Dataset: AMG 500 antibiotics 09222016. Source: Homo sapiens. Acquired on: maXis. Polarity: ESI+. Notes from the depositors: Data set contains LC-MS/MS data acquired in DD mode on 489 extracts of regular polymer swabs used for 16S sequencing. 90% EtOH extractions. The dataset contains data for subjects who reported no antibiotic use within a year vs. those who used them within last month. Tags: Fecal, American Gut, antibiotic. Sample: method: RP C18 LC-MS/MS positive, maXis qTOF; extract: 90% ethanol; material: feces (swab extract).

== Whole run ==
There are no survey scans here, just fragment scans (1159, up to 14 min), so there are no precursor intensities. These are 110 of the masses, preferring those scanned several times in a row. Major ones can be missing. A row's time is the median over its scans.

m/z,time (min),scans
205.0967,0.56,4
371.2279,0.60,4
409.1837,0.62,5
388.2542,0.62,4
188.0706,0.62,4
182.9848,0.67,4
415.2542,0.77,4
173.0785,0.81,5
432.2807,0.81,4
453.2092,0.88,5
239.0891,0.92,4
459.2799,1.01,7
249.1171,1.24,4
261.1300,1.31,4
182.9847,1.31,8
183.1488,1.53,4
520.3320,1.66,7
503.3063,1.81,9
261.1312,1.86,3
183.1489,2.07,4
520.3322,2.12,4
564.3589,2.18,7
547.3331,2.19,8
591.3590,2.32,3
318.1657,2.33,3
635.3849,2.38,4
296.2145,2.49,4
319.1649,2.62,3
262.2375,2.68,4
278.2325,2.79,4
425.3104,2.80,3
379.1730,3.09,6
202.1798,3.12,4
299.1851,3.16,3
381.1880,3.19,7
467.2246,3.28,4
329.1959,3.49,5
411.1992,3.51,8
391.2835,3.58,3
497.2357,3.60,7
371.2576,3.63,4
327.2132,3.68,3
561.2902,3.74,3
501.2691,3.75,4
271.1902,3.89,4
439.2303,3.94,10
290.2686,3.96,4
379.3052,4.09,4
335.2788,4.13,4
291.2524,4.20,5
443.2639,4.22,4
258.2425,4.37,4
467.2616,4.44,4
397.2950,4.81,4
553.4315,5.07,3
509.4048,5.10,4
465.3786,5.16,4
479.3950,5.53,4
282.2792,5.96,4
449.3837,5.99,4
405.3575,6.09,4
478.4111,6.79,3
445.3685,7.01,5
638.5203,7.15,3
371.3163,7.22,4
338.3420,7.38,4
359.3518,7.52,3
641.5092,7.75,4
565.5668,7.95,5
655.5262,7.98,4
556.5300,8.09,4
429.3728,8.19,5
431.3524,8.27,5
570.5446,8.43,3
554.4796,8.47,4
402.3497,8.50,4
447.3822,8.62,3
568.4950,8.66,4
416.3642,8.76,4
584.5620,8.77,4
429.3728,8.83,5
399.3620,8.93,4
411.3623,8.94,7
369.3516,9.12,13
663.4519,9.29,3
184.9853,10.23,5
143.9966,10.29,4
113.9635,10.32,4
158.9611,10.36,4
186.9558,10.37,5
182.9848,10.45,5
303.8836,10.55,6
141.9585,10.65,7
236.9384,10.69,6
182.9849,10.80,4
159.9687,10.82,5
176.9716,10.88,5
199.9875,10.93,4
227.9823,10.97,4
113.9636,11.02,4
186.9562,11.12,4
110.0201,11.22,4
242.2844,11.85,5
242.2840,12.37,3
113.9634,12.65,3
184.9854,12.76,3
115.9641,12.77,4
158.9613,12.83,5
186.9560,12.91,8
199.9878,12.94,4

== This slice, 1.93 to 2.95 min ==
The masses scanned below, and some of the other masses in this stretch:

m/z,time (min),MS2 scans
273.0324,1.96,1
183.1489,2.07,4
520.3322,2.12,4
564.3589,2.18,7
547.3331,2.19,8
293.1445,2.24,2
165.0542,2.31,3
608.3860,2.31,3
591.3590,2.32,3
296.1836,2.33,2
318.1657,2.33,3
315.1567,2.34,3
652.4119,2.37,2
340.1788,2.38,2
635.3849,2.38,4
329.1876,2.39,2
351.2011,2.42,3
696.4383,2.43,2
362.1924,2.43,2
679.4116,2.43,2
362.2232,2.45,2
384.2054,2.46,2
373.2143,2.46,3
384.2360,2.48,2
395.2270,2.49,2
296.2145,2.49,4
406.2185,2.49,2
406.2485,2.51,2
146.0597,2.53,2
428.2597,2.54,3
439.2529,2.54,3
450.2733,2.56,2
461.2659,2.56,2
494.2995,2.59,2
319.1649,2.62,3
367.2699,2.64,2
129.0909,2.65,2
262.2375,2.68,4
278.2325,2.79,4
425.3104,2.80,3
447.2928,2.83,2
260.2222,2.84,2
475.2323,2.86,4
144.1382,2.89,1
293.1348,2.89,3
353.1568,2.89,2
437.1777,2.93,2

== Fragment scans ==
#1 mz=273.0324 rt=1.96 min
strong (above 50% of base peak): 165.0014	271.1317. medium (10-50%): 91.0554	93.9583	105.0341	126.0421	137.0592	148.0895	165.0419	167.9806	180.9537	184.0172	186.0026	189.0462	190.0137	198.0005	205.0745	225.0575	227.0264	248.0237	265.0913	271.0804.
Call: Neutral losses: CH2O2 to 227.0264, C2H5NO2 to 198.0005.

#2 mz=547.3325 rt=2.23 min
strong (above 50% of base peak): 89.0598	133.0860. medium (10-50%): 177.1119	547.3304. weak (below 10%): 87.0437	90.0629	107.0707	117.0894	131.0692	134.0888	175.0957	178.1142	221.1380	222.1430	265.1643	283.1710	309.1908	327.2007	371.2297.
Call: The ion is C24H51O13+. Confidence 0.99. Likely class: Organooxygen compounds.
Fragment ions: 87.0437 = C4H7O2+; 89.0598 = C4H9O2+; 107.0707 = C4H11O3+; 131.0692 = C6H11O3+; 133.0860 = C6H13O3+; 175.0957 = C8H15O4+; 177.1119 = C8H17O4+; 221.1380 = C10H21O5+; 265.1643 = C12H25O6+; 547.3304 = C24H51O13+ (precursor)

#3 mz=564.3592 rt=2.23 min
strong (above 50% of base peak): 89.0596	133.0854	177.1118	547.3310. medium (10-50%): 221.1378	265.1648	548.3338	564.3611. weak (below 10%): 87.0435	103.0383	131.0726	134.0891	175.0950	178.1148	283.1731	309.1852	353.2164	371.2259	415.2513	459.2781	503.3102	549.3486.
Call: [M+NH4]+ of C24H50O13. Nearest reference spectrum dodecaethylene glycol, OCCOCCOCCOCCOCCOCCOCCOCCOCCOCCOCCOCCO; the fit is partial, so an isomer is as likely.
Fragment ions: 87.0435 = C4H7O2+; 89.0596 = C4H9O2+; 133.0854 = C6H13O3+; 177.1118 = C8H17O4+; 221.1378 = C10H21O5+; 265.1648 = C12H25O6+; 547.3310 = C24H51O13+ (NH3 lost); 564.3611 = C24H54NO13+ (precursor)

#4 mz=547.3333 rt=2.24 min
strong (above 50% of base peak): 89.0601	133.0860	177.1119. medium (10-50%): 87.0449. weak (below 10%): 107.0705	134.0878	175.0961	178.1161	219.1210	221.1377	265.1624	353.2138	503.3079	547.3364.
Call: Appears at about the same time as scan 3, and the two masses fit one molecule, C24H50O13, as [M+NH4]+ there and [M+H]+ here. That would make the ion C24H51O13+.
Fragment ions: 89.0601 = C4H9O2+; 107.0705 = C4H11O3+; 133.0860 = C6H13O3+; 175.0961 = C8H15O4+; 177.1119 = C8H17O4+; 221.1377 = C10H21O5+; 547.3364 = C24H51O13+ (precursor)

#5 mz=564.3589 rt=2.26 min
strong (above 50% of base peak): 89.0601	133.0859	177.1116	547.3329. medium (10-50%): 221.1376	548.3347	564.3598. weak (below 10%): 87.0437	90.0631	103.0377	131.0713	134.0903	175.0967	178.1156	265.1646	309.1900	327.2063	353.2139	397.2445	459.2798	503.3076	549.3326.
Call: Formula C24H50O13, ion [M+NH4]+. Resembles dodecaethylene glycol (OCCOCCOCCOCCOCCOCCOCCOCCOCCOCCOCCOCCO) but not peak for peak; possibly an isomer. Class: Organooxygen compounds.
Fragment ions: 87.0437 = C4H7O2+; 89.0601 = C4H9O2+; 133.0859 = C6H13O3+; 175.0967 = C8H15O4+; 177.1116 = C8H17O4+; 221.1376 = C10H21O5+; 265.1646 = C12H25O6+; 309.1900 = C14H29O7+; 547.3329 = C24H51O13+ (NH3 lost); 564.3598 = C24H54NO13+ (precursor)

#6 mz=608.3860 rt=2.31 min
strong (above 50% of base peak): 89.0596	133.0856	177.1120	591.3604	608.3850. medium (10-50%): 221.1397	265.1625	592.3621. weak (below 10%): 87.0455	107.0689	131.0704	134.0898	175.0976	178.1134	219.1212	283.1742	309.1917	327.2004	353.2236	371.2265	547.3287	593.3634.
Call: Likely HO-PEG13-OH, OCCOCCOCCOCCOCCOCCOCCOCCOCCOCCOCCOCCOCCO (C26H54O14, [M+NH4]+). Confidence 0.86.
Structure candidates for C26H54O14 [M+NH4]+, most likely first: HO-PEG13-OH, OCCOCCOCCOCCOCCOCCOCCOCCOCCOCCOCCOCCOCCO (0.86); something else (0.14)
Fragment ions: 89.0596 = C4H9O2+ (*CCOCCO); 131.0704 = C6H11O3+; 133.0856 = C6H13O3+ (*CCOCCOCCO); 177.1120 = C8H17O4+ (*CCOCCOCCOCCO); 221.1397 = C13H19NO2+•; 283.1742 = C12H27O7+ (*OCCOCCOCCOCCOCCOCCO); 327.2004 = C14H31O8+ (*OCCOCCOCCOCCOCCOCCOCCO); 371.2265 = C16H35O9+ (*OCCOCCOCCOCCOCCOCCOCCOCCO); 608.3850 = C26H58NO14+ (precursor)

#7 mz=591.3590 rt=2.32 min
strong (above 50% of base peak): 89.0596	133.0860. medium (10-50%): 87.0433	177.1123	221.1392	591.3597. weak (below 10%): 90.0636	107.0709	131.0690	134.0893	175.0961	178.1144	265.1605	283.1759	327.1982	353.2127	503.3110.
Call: Appears at about the same time as scan 6, and together they fit one molecule, C26H54O14, as [M+NH4]+ there and [M+H]+ here. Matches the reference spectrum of HO-PEG13-OH. Formula C26H54O14, ion [M+H]+, structure OCCOCCOCCOCCOCCOCCOCCOCCOCCOCCOCCOCCOCCO.
Fragment ions: 87.0433 = C4H7O2+; 89.0596 = C4H9O2+ (*CCOCCO); 133.0860 = C6H13O3+ (*CCOCCOCCO); 175.0961 = C8H15O4+; 177.1123 = C8H17O4+ (*CCOCCOCCOCCO); 591.3597 = C26H55O14+ (precursor)

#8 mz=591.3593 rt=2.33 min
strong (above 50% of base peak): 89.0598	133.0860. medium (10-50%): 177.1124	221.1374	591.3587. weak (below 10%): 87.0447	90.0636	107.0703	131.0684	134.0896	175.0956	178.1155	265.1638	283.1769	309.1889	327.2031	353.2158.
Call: Appears at about the same time as scan 6, and the two masses fit one molecule, C26H54O14, as [M+NH4]+ there and [M+H]+ here. Level 2: HO-PEG13-OH | C26H54O14 | [M+H]+ | O(CCOCCO)CCOCCOCCOCCOCCOCCOCCOCCOCCOCCOCCO.
Fragment ions: 87.0447 = C4H7O2+; 89.0598 = C4H9O2+ (*CCOCCO); 133.0860 = C6H13O3+ (*CCOCCOCCO); 175.0956 = C8H15O4+; 177.1124 = C8H17O4+ (*CCOCCOCCOCCO); 221.1374 = C10H21O5+ (*CCOCCOCCOCCOCCO); 265.1638 = C12H25O6+ (*CCOCCOCCOCCOCCOCCO); 591.3587 = C26H55O14+ (precursor)

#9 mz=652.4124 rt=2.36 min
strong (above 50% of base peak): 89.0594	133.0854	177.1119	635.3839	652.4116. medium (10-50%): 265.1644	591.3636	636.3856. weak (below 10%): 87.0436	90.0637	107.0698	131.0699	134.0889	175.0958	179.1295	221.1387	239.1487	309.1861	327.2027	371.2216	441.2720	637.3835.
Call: Tentative: HO-PEG14-OH (C28H58O15, [M+NH4]+), OCCOCCOCCOCCOCCOCCOCCOCCOCCOCCOCCOCCOCCOCCO, or a close isomer.
Fragment ions: 87.0436 = C4H7O2+; 89.0594 = C4H9O2+; 131.0699 = C6H11O3+; 133.0854 = C6H13O3+; 175.0958 = C8H15O4+; 177.1119 = C8H17O4+; 221.1387 = C10H21O5+; 652.4116 = C28H62NO15+ (precursor)

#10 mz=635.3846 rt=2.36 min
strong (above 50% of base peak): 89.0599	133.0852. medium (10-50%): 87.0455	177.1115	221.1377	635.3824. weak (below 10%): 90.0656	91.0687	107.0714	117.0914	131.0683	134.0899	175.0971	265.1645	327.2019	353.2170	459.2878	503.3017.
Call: Elutes with scan 9, and the two masses fit one molecule, C28H58O15, as [M+NH4]+ there and [M+H]+ here. Likely HO-PEG14-OH, OCCOCCOCCOCCOCCOCCOCCOCCOCCOCCOCCOCCOCCOCCO (C28H58O15, [M+H]+). Confidence 0.80. Likely class: Organooxygen compounds.
Structure candidates for C28H58O15 [M+H]+, most likely first: HO-PEG14-OH, OCCOCCOCCOCCOCCOCCOCCOCCOCCOCCOCCOCCOCCOCCO (0.80); something else (0.20)
Fragment ions: 89.0599 = C4H9O2+ (*CCOCCO); 133.0852 = C6H13O3+ (*CCOCCOCCO); 175.0971 = C8H15O4+; 177.1115 = C8H17O4+ (*CCOCCOCCOCCO); 221.1377 = C10H21O5+ (*CCOCCOCCOCCOCCO); 265.1645 = C12H25O6+ (*CCOCCOCCOCCOCCOCCO); 635.3824 = C28H59O15+ (precursor)

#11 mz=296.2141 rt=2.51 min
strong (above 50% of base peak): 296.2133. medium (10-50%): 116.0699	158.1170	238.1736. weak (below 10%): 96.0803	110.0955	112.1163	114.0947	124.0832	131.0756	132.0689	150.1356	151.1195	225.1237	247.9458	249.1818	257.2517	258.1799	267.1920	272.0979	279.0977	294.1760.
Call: By mass alone: 96.0803 C6H10N+.

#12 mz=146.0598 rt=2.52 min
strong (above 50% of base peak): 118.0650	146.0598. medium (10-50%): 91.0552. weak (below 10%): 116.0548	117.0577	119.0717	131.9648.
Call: The ion is C9H8NO+. Confidence 1.00.
Fragment ions: 118.0650 = C8H8N+ (CO lost); 146.0598 = C9H8NO+ (precursor)

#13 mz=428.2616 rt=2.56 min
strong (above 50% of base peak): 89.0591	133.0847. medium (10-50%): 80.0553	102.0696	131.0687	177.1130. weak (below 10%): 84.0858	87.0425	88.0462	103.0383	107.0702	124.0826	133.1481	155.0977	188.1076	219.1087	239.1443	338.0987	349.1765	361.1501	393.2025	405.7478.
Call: By mass alone: 103.0383 C4H7O3+, 89.0591 C4H9O2+.

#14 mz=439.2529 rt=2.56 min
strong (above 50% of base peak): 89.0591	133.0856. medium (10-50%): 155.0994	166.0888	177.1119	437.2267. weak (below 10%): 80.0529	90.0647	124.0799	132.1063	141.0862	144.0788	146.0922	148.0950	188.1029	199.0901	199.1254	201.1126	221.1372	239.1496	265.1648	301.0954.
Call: By mass alone: 146.0922 C5H12N3O2+, 133.0856 C6H13O3+, 89.0591 C4H9O2+.

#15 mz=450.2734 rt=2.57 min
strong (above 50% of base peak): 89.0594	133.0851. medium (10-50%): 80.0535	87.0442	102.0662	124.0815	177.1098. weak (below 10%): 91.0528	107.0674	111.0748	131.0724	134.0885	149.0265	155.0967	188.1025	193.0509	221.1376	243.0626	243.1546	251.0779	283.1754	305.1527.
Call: By mass alone: 102.0662 C3H8N3O+, 89.0594 C4H9O2+, 87.0442 C4H7O2+.

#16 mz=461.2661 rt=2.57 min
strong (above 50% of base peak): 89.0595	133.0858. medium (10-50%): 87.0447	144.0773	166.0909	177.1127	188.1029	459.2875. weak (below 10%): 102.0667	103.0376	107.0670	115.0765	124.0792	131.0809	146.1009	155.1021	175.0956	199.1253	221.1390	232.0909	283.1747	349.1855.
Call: By mass alone: 133.0858 C6H13O3+, 131.0809 C5H11N2O2+, 89.0595 C4H9O2+.

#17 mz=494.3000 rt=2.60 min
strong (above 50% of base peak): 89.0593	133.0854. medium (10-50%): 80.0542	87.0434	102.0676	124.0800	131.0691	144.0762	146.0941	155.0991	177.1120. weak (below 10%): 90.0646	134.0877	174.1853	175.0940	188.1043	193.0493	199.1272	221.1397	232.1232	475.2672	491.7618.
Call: By mass alone: 144.0762 C5H10N3O2+, 133.0854 C6H13O3+, 89.0593 C4H9O2+, 87.0434 C4H7O2+.

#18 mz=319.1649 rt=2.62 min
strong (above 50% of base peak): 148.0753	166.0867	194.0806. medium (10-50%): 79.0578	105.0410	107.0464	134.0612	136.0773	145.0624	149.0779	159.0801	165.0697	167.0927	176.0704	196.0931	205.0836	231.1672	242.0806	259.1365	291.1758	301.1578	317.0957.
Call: Likely formula C17H22N2O4 ([M+H]+, ion C17H23N2O4+). Confidence 0.88.
Structure candidates for C17H22N2O4 [M+H]+, most likely first: CCc1c(Cc2[nH]c(C(=O)O)c(C)c2CC)[nH]c(C(=O)O)c1C (0.19); something else (0.81)
Fragment ions: 148.0753 = C9H10NO+; 159.0801 = C11H11O+; 165.0697 = C13H9+; 166.0867 = C9H12NO2+; 176.0704 = C10H10NO2+; 194.0806 = C10H12NO3+; 242.0806 = C14H12NO3+

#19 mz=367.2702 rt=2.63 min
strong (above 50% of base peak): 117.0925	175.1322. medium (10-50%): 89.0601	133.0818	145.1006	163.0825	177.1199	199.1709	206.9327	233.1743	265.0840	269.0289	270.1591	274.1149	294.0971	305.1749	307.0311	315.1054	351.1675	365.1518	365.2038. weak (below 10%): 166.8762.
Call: By mass alone: 145.1006 C11H13+, 89.0601 C4H9O2+.

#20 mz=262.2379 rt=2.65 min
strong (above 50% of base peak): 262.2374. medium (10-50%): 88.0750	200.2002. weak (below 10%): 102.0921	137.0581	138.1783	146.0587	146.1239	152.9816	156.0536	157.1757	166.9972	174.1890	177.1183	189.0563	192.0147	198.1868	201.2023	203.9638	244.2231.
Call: Likely formula C14H31NO3 ([M+H]+, ion C14H32NO3+). This scan alone may not settle the call. Confidence 0.76.
Fragment ions: 88.0750 = C4H10NO+; 102.0921 = C5H12NO+; 200.2002 = C12H26NO+ (C2H6O2 lost); 262.2374 = C14H32NO3+ (precursor)

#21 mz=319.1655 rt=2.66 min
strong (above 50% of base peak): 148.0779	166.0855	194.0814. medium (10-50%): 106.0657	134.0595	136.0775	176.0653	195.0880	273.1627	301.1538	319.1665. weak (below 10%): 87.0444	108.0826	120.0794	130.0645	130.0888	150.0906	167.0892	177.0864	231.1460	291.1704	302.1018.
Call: Likely formula C17H22N2O4 ([M+H]+, ion C17H23N2O4+). Confidence 0.91.
Fragment ions: 87.0444 = C4H7O2+; 106.0657 = C7H8N+; 130.0645 = C9H8N+; 134.0595 = C8H8NO+; 150.0906 = C9H12NO+; 166.0855 = C9H12NO2+; 177.0864 = C6H13N2O4+; 194.0814 = C10H12NO3+; 195.0880 = C10H13NO3+•; 291.1704 = C16H23N2O3+ (CO lost); 301.1538 = C17H21N2O3+ (H2O lost); 319.1665 = C17H23N2O4+ (precursor)

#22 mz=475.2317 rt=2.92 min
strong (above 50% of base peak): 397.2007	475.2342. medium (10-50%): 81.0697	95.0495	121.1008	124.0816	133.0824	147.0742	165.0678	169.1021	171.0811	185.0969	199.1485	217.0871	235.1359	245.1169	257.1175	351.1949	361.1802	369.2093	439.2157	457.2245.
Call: The ion is C26H35O8+.

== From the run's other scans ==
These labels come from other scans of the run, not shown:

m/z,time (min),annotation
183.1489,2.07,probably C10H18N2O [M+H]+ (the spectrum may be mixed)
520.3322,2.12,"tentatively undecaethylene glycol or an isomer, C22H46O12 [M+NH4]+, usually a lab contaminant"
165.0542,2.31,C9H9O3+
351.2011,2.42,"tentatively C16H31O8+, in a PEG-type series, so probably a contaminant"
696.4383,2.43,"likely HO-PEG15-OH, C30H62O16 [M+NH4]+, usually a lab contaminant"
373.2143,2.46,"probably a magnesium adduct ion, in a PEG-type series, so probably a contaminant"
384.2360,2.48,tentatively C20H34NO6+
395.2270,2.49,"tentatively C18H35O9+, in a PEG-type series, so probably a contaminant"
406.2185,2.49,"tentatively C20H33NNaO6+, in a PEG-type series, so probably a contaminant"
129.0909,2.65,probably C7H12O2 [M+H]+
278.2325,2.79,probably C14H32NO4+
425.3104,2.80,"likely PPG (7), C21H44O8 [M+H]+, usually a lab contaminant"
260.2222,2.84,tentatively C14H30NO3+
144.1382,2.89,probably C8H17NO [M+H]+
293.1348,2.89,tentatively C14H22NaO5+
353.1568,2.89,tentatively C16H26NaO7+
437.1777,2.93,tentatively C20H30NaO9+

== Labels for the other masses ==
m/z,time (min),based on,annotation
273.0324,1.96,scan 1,unknown
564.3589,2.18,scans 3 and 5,"tentatively dodecaethylene glycol or an isomer, C24H50O13 [M+NH4]+, usually a lab contaminant"
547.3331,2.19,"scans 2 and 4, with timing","probably [M+H]+ of the molecule that gives 564.3589 (tentatively dodecaethylene glycol or an isomer), usually a lab contaminant"
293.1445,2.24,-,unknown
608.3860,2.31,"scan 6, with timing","probably [M+NH4]+ of the molecule that gives 591.3590 (putatively HO-PEG13-OH), usually a lab contaminant"
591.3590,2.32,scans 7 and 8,"putatively HO-PEG13-OH, C26H54O14 [M+H]+, usually a lab contaminant"
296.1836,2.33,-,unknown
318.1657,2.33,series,"likely a PEG-type polymer or detergent, one of a series 44.026 Da apart in neutral mass"
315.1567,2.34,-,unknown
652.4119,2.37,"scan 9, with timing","probably [M+NH4]+ of the molecule that gives 635.3849 (likely HO-PEG14-OH), usually a lab contaminant"
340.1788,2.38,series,"likely a PEG-type polymer or detergent, one of a series 44.026 Da apart in neutral mass"
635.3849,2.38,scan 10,"likely HO-PEG14-OH, C28H58O15 [M+H]+, usually a lab contaminant"
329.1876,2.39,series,"likely a PEG-type polymer or detergent, one of a series 44.026 Da apart in neutral mass"
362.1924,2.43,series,"likely a PEG-type polymer or detergent, one of a series 44.026 Da apart in neutral mass"
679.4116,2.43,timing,"probably [M+H]+ of the molecule that gives 696.4383 (likely HO-PEG15-OH), usually a lab contaminant"
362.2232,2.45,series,"likely a PEG-type polymer or detergent, one of a series 44.026 Da apart in neutral mass"
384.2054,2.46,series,"likely a PEG-type polymer or detergent, one of a series 44.026 Da apart in neutral mass"
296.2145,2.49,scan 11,unknown
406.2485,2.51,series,"likely a PEG-type polymer or detergent, one of a series 44.026 Da apart in neutral mass"
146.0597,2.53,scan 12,C9H8NO+
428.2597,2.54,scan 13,unknown
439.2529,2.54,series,"likely a PEG-type polymer or detergent, one of a series 44.026 Da apart in neutral mass"
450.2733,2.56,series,"likely a PEG-type polymer or detergent, one of a series 44.026 Da apart in neutral mass"
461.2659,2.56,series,"likely a PEG-type polymer or detergent, one of a series 44.026 Da apart in neutral mass"
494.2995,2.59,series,"likely a PEG-type polymer or detergent, one of a series 44.026 Da apart in neutral mass"
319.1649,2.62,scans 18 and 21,probably C17H22N2O4 [M+H]+
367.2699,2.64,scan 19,unknown
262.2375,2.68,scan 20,probably C14H31NO3 [M+H]+
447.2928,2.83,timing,"probably [M+Na]+ of the molecule that gives 425.3104 (likely PPG (7)), usually a lab contaminant"
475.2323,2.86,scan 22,probably C26H35O8+

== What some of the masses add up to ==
- At 2.18 min, 2 masses probably come from one molecule, tentatively dodecaethylene glycol or an isomer (C24H50O13), usually a lab contaminant: 564.3589 [M+NH4]+ and 547.3331 [M+H]+.
- At 2.32 min, 2 masses probably come from one molecule, putatively HO-PEG13-OH (C26H54O14), usually a lab contaminant: 591.3590 [M+H]+ and 608.3860 [M+NH4]+.
- At 2.38 min, 2 masses probably come from one molecule, likely HO-PEG14-OH (C28H58O15), usually a lab contaminant: 635.3849 [M+H]+ and 652.4119 [M+NH4]+.
- At 2.43 min, 2 masses probably come from one molecule, likely HO-PEG15-OH (C30H62O16), usually a lab contaminant: 696.4383 [M+NH4]+ and 679.4116 [M+H]+.
- At 2.80 min, 2 masses probably come from one molecule, likely PPG (7) (C21H44O8), usually a lab contaminant: 425.3104 [M+H]+ and 447.2928 [M+Na]+.